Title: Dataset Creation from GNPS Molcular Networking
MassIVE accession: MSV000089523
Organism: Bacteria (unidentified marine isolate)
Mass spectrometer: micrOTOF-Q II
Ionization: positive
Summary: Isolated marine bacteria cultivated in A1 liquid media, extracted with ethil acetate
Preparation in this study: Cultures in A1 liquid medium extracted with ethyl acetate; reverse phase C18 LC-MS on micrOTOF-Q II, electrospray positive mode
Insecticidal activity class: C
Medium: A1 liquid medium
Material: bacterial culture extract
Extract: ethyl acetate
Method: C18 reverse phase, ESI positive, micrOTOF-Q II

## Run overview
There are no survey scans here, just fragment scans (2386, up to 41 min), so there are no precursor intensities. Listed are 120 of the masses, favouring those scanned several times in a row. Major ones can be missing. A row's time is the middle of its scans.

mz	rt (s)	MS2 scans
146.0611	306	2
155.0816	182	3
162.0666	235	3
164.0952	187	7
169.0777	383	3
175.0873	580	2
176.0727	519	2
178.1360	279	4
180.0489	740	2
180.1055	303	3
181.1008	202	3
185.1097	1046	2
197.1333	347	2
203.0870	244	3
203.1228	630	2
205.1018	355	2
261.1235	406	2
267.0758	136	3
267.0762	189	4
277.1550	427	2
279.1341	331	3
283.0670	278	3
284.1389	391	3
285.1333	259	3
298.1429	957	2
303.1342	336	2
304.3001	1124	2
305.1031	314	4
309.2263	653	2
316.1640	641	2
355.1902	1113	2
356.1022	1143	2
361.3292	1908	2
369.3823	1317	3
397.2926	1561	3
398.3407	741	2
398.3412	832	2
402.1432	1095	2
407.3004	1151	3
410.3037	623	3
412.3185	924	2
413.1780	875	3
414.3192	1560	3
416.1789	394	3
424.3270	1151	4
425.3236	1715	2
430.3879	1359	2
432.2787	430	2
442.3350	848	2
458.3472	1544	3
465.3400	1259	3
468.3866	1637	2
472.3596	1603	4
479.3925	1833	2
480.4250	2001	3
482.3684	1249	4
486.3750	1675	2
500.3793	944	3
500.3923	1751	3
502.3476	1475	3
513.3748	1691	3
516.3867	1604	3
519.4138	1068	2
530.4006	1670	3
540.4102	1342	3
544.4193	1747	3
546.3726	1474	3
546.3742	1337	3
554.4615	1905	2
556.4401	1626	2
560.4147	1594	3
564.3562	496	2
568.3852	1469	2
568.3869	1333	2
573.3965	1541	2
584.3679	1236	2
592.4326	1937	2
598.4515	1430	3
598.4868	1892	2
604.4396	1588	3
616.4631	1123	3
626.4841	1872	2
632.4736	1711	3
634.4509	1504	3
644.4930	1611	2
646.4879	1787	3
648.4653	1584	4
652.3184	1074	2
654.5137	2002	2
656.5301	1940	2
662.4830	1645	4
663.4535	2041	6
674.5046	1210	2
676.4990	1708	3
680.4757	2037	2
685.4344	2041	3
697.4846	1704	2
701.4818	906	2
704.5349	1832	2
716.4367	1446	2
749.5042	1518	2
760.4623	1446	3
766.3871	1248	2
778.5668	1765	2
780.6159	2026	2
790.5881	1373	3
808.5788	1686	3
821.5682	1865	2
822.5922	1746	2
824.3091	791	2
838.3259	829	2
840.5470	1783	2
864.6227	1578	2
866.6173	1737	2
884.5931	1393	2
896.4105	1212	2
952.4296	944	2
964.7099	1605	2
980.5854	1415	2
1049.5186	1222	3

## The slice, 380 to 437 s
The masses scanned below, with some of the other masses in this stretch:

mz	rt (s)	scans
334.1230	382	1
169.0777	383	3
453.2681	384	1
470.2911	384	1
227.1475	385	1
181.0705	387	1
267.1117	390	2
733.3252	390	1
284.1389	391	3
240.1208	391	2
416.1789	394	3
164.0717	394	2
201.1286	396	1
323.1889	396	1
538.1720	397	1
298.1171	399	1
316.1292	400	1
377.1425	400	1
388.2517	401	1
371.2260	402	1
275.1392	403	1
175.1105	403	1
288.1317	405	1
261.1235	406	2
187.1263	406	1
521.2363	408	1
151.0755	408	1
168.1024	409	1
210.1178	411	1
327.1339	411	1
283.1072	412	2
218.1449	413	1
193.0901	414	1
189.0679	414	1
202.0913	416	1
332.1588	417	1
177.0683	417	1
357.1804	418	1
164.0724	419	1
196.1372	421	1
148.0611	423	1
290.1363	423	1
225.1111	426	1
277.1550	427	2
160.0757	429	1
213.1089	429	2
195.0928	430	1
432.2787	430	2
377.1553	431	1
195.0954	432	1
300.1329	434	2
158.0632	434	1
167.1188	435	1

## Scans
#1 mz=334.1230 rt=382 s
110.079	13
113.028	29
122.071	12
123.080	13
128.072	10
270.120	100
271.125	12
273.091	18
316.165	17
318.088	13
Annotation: Ranked ion formulas (unconfirmed): C16H20N3O3S+ 0.38. Fragments with one fitting formula: 128.072 C6H10NO2+.

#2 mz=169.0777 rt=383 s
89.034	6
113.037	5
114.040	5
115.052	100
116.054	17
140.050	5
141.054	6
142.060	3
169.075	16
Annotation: C11H9N2+; most likely C11H8N2 as [M+H]+. No structure assigned. Class: Indoles and derivatives.
Peaks:
- 169.075 C11H9N2+ (precursor)
- 140.050 C10H6N+
- 115.052 C9H7+
- 113.037 C9H5+
Chance of each structure for C11H8N2 [M+H]+:
- Norharman, c1ccc2c(c1)[nH]c1cnccc12, p=0.06
- Carboline, c1ccc2c(c1)[nH]c1ncccc12, p=0.05
- none of these, p=0.89

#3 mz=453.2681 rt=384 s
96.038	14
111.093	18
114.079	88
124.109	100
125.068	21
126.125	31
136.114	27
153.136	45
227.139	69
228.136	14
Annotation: Possibly a dimer of the ion at 227.139. Fragments with one fitting formula: 111.093 C6H11N2+.

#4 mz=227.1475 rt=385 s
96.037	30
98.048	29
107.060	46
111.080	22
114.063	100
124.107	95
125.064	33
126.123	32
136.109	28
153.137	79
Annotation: Not annotated.

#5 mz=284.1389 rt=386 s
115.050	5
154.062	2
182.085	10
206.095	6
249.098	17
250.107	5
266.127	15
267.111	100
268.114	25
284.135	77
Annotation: Reads as metal adduct ion.

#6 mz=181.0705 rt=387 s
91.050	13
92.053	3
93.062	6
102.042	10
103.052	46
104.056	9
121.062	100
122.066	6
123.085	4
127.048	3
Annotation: Ranked ion formulas (unconfirmed): C7H9N4O2+ 0.14.

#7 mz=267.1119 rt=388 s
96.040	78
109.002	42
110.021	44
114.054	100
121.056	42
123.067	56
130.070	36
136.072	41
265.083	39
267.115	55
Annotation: Composition C16H15N2O2+; not identified further. Another ion of the same compound would help confirm this.

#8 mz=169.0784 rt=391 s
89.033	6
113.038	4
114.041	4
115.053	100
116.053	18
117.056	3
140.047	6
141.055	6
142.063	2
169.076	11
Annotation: C11H9N2+; most likely C11H8N2 as [M+H]+. No structure assigned. Class: Indoles and derivatives.
Peaks:
- 169.076 C11H9N2+ (precursor)
- 140.047 C10H6N+
- 115.053 C9H7+
Chance of each structure for C11H8N2 [M+H]+:
- Norharman, c1ccc2c(c1)[nH]c1cnccc12, p=0.06
- Carboline, c1ccc2c(c1)[nH]c1ncccc12, p=0.05
- none of these, p=0.89

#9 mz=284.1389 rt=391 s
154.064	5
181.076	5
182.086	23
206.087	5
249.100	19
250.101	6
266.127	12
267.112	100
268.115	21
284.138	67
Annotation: C16H18N3O2+; most likely C16H17N3O2 as [M+H]+. No structure assigned. Class: Harmala alkaloids.
Peaks:
- 284.138 C16H18N3O2+ (precursor)
- 267.112 C16H15N2O2+
- 266.127 C16H16N3O+
- 249.100 C16H13N2O+
- 181.076 C12H9N2+
- 154.064 C11H8N+
Chance of each structure for C16H17N3O2 [M+H]+:
- NC(=O)C(CCO)Cc1nccc2c1[nH]c1ccccc12 (in silico), p=0.16
- none of these, p=0.84

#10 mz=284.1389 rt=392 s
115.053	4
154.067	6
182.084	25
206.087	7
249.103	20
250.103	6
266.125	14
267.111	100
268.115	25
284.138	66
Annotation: C16H18N3O2+; most likely C16H17N3O2 as [M+H]+. No structure assigned. Class: Harmala alkaloids.
Peaks:
- 284.138 C16H18N3O2+ (precursor)
- 267.111 C16H15N2O2+
- 266.125 C16H16N3O+
- 249.103 C16H13N2O+
Chance of each structure for C16H17N3O2 [M+H]+:
- NC(=O)C(CCO)Cc1nccc2c1[nH]c1ccccc12 (in silico), p=0.16
- none of these, p=0.84

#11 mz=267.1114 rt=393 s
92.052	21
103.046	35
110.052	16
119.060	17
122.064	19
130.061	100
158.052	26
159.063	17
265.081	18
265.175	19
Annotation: Appears at about the same time as scan 9, and together they fit one molecule, C16H17N3O2, as [M+H]+ there and [M+H-NH3]+ here. That would make the ion C16H15N2O2+.

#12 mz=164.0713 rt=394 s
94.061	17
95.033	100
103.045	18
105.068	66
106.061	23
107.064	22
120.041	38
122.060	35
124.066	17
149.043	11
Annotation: Ion formula probably C9H10NO2+. Some main peaks are unassigned, so the spectrum may be mixed.

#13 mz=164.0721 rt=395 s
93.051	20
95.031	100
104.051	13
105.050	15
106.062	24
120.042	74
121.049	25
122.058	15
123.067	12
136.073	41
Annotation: Ion formula probably C9H10NO2+. Some main peaks are unassigned, so the spectrum may be mixed.

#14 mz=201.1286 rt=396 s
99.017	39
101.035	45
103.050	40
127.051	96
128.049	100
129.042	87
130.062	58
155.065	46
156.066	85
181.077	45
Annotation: No confident match or formula.

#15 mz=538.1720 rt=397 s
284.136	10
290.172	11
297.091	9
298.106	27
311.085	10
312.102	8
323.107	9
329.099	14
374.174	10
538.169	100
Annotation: Ranked ion formulas (unconfirmed): C28H28NO10+ 0.14.

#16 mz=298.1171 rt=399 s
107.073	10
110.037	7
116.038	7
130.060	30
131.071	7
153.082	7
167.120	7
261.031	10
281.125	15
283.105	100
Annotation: Ion formula probably C16H16N3O3+. Another ion of the same compound would help confirm this.

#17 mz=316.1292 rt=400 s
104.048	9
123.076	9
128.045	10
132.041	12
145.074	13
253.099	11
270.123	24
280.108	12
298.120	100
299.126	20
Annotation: C16H18N3O4+; most likely C16H17N3O4 as [M+H]+. No structure assigned.
Peaks:
- 298.120 C16H16N3O3+
- 280.108 C16H14N3O2+
- 270.123 C15H16N3O2+
- 145.074 C9H9N2+
- 128.045 C4H6N3O2+
- 123.076 C3H11N2O3+
- 104.048 C7H6N+
Chance of each structure for C16H17N3O4 [M+H]+:
- Asperochramide D, O=C1NC(CC2(O)C(=O)Nc3ccccc32)C(=O)N2CCCC12, p=0.19
- O=C1C2CCCN2C(=O)C2(O)CC3(O)c4ccccc4NC3N12 (in silico), p=0.03
- O=C1C2C(O)C3(O)c4ccccc4NC3N2C(=O)C2CCCN12 (in silico), p=0.03
- none of these, p=0.75

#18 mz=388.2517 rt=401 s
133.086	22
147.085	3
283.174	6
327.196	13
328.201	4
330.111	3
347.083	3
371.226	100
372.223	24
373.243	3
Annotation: Composition C16H38NO9+; not identified further. Class: Organooxygen compounds.
Peaks:
- 372.223 C15H34NO9+
- 371.226 C16H35O9+
- 327.196 C14H31O8+
- 283.174 C12H27O7+
- 133.086 C6H13O3+

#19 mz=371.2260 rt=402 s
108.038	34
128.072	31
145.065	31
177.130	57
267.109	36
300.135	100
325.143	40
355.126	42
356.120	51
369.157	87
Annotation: Ion formula probably C16H35O9+. Another ion of the same compound would help confirm this. Some main peaks are unassigned, so the spectrum may be mixed.

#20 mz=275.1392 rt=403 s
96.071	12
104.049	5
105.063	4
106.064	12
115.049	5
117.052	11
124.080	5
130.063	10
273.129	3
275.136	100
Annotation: Fragments with one fitting formula: 117.052 C5H9O3+.

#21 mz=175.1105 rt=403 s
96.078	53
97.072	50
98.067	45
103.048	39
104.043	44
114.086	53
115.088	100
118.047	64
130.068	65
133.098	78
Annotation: Mass differences fit C2H2O to 133.098, C2H4O2 to 115.088. Fragments with one fitting formula: 115.088 C5H11N2O+.

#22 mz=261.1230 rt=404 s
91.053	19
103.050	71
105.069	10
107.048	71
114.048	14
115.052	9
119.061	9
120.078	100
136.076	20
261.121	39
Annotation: Ion formula probably C14H17N2O3+. Class: Carboxylic acids and derivatives.
Peaks:
- 261.121 C14H17N2O3+ (precursor)
- 136.076 C8H10NO+
- 119.061 C7H7N2+
- 115.052 C9H7+
- 107.048 C7H7O+
- 105.069 C8H9+
- 103.050 C3H7N2O2+
- 91.053 C7H7+

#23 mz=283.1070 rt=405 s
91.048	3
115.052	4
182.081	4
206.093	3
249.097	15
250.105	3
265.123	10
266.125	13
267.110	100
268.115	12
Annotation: Ion formula probably C14H16N2NaO3+. Another ion of the same compound would help confirm this.

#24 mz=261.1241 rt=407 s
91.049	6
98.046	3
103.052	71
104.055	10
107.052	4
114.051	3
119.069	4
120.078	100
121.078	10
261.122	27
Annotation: Ion formula probably C14H17N2O3+.
Peaks:
- 261.122 C14H17N2O3+ (precursor)
- 119.069 C5H11O3+
- 91.049 C2H7N2O2+

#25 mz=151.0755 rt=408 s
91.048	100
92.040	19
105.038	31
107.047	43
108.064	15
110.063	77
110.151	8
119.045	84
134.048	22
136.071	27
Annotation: Ion formula probably C9H11O2+. This scan alone may not settle the call. Some main peaks are unassigned, so the spectrum may be mixed.

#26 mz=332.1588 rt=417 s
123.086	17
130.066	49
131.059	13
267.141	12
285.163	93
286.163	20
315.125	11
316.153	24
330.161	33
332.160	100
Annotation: Unknown.

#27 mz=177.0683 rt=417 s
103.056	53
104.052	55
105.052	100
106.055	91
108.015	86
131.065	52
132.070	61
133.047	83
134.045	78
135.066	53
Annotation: No annotation.

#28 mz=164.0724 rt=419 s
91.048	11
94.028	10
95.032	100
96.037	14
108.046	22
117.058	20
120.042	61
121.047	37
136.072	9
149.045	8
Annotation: C9H10NO2+; most likely C9H9NO2 as [M+H]+. No structure assigned. Some main peaks are unassigned, so the spectrum may be mixed.

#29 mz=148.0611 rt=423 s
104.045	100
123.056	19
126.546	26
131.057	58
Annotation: Ion formula probably C5H10NO4+.
Chance of each structure for C5H9NO4 [M+H]+:
- glutamic acid, NC(CCC(=O)O)C(=O)O, p=0.14
- none of these, p=0.86

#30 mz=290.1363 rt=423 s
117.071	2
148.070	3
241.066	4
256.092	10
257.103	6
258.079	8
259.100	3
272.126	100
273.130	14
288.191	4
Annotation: Ion formula probably C16H20NO4+. The call may need more than this one scan.
Peaks:
- 272.126 C16H18NO3+

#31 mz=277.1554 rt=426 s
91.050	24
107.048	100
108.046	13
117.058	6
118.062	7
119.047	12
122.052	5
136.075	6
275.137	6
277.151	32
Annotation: Likely Cyclo(Tyr-Leu), CC(C)CC1NC(=O)C(Cc2ccc(O)cc2)NC1=O or a close isomer (C15H20N2O3, [M+H]+). Class: Carboxylic acids and derivatives.
Peaks:
- 277.151 C15H21N2O3+ (precursor)
- 136.075 C8H10NO+
- 119.047 C8H7O+
- 107.048 C7H7O+
- 91.050 C2H7N2O2+
Chance of each structure for C15H20N2O3 [M+H]+:
- Cyclo(Tyr-Leu), CC(C)CC1NC(=O)C(Cc2ccc(O)cc2)NC1=O, p=0.36
- CCC(C)C1NC(=O)C(Cc2ccc(O)cc2)NC1=O, p=0.14
- none of these, p=0.50

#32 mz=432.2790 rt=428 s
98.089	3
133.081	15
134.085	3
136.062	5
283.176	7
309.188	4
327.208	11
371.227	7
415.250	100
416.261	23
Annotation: [M+NH4]+ of C18H38O10; best candidate, uncertain: Nonaethylene glycol, OCCOCCOCCOCCOCCOCCOCCOCCOCCO. This scan alone may not settle the call.
Peaks:
- 415.250 C18H39O10+
- 371.227 C16H35O9+
Chance of each structure for C18H38O10 [M+NH4]+:
- Nonaethylene glycol, OCCOCCOCCOCCOCCOCCOCCOCCOCCO, p=0.61
- none of these, p=0.39

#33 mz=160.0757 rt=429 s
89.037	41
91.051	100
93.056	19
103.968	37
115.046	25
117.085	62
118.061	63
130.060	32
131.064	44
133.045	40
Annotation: Ion formula probably C10H10NO+. This scan alone may not settle the call. Some main peaks are unassigned, so the spectrum may be mixed.

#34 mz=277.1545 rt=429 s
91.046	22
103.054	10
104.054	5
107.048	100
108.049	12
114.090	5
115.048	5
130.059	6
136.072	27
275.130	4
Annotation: Tentatively Cyclo(Tyr-Leu), CC(C)CC1NC(=O)C(Cc2ccc(O)cc2)NC1=O or a related isomer (C15H20N2O3, [M+H]+). This scan alone may not settle the call.
Peaks:
- 115.048 C4H7N2O2+
- 114.090 C6H12NO+
- 107.048 C7H7O+
- 103.054 C8H7+
Chance of each structure for C15H20N2O3 [M+H]+:
- Cyclo(Tyr-Leu), CC(C)CC1NC(=O)C(Cc2ccc(O)cc2)NC1=O, p=0.35
- none of these, p=0.65

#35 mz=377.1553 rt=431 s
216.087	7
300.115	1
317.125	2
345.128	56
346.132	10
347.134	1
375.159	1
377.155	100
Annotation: Ranked ion formulas (unconfirmed): C15H25N2O9+ 0.19. Mass differences fit CH4O to 345.128.

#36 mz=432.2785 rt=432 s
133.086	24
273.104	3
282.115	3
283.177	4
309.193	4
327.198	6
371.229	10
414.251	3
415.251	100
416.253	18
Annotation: [M+NH4]+ of C18H38O10; best candidate, uncertain: Nonaethylene glycol, OCCOCCOCCOCCOCCOCCOCCOCCOCCO.
Peaks:
- 415.251 C18H39O10+
- 371.229 C16H35O9+
- 327.198 C14H31O8+
- 133.086 C6H13O3+
Chance of each structure for C18H38O10 [M+NH4]+:
- Nonaethylene glycol, OCCOCCOCCOCCOCCOCCOCCOCCOCCO, p=0.62
- none of these, p=0.38

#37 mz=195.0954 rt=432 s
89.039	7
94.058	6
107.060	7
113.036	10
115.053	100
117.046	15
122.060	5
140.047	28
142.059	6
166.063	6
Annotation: Ranked ion formulas (unconfirmed): C10H15N2S+ 0.27. Fragments with one fitting formula: 142.059 C5H8N3O2+.

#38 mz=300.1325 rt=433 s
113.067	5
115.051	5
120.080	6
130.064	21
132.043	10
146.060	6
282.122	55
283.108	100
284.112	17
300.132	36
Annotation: Ranked ion formulas (unconfirmed): C16H18N3O3+ 0.82. The first would be C16H17N3O3 as [M+H]+. Under C16H18N3O3+: assigned product ions: 283.108 C16H15N2O3+, 282.122 C16H16N3O2+, 146.060 C9H8NO+, 132.043 C8H6NO+, 130.064 C9H8N+, 120.080 C8H10N+, 115.051 C4H7N2O2+. Mass differences fit H2O to 282.122.

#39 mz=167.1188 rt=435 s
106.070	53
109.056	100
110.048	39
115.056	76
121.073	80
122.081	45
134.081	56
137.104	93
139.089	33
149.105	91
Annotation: Ion formula probably C9H15N2O+. This scan alone may not settle the call. Some main peaks are unassigned, so the spectrum may be mixed.

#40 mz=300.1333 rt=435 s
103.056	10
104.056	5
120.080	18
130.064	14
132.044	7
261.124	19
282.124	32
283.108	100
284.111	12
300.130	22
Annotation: C16H18N3O3+; most likely C16H17N3O3 as [M+H]+. No structure assigned. This scan alone may not settle the call.
Peaks:
- 300.130 C16H18N3O3+ (precursor)
- 283.108 C16H15N2O3+
- 282.124 C16H16N3O2+
- 261.124 C14H17N2O3+
- 132.044 C8H6NO+
- 130.064 C9H8N+
- 120.080 C8H10N+
Chance of each structure for C16H17N3O3 [M+H]+:
- O=C1C2CC3(O)c4ccccc4NC3N2C(=O)C2CCCN12, p=0.39
- none of these, p=0.61

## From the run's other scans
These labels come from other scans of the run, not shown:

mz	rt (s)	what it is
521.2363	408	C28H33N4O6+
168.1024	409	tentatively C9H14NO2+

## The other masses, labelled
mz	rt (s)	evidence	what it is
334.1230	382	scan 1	unknown
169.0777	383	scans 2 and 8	probably C11H8N2 [M+H]+
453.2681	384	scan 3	unknown
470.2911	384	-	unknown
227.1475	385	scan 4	unknown
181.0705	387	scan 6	unknown
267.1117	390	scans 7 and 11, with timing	probably [M+H-NH3]+ of the molecule that gives 284.1389 (C16H17N3O2)
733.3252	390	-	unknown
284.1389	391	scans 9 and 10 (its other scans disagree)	probably C16H17N3O2 [M+H]+
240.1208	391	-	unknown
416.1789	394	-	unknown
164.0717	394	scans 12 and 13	tentatively C9H10NO2+ (the spectrum may be mixed)
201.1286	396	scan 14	unknown
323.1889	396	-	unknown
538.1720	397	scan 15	unknown
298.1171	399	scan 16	tentatively C16H16N3O3+
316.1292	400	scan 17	probably C16H17N3O4 [M+H]+
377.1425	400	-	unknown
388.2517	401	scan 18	C16H38NO9+
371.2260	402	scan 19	tentatively C16H35O9+ (the spectrum may be mixed)
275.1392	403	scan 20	unknown
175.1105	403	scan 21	unknown
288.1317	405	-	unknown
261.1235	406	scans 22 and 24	tentatively C14H17N2O3+
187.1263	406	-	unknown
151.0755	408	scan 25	tentatively C9H11O2+ (the spectrum may be mixed)
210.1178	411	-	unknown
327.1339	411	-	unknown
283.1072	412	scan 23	tentatively C14H16N2NaO3+
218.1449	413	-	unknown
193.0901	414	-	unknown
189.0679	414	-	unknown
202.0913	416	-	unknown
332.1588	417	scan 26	unknown
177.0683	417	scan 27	unknown
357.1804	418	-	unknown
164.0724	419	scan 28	probably C9H9NO2 [M+H]+ (the spectrum may be mixed)
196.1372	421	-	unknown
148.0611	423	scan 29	tentatively C5H10NO4+
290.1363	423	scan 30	tentatively C16H20NO4+
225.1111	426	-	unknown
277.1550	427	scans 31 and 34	likely Cyclo(Tyr-Leu) or an isomer, C15H20N2O3 [M+H]+
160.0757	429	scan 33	tentatively C10H10NO+ (the spectrum may be mixed)
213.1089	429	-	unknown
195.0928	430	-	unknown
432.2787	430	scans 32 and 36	tentatively Nonaethylene glycol, C18H38O10 [M+NH4]+, usually a lab contaminant
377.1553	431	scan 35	unknown
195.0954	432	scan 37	unknown
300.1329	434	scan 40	probably C16H17N3O3 [M+H]+
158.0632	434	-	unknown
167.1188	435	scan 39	tentatively C9H15N2O+ (the spectrum may be mixed)

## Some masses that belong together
- At 391 s, 2 masses probably come from one molecule, C16H17N3O2: 284.1389 [M+H]+ and 267.1117 [M+H-NH3]+.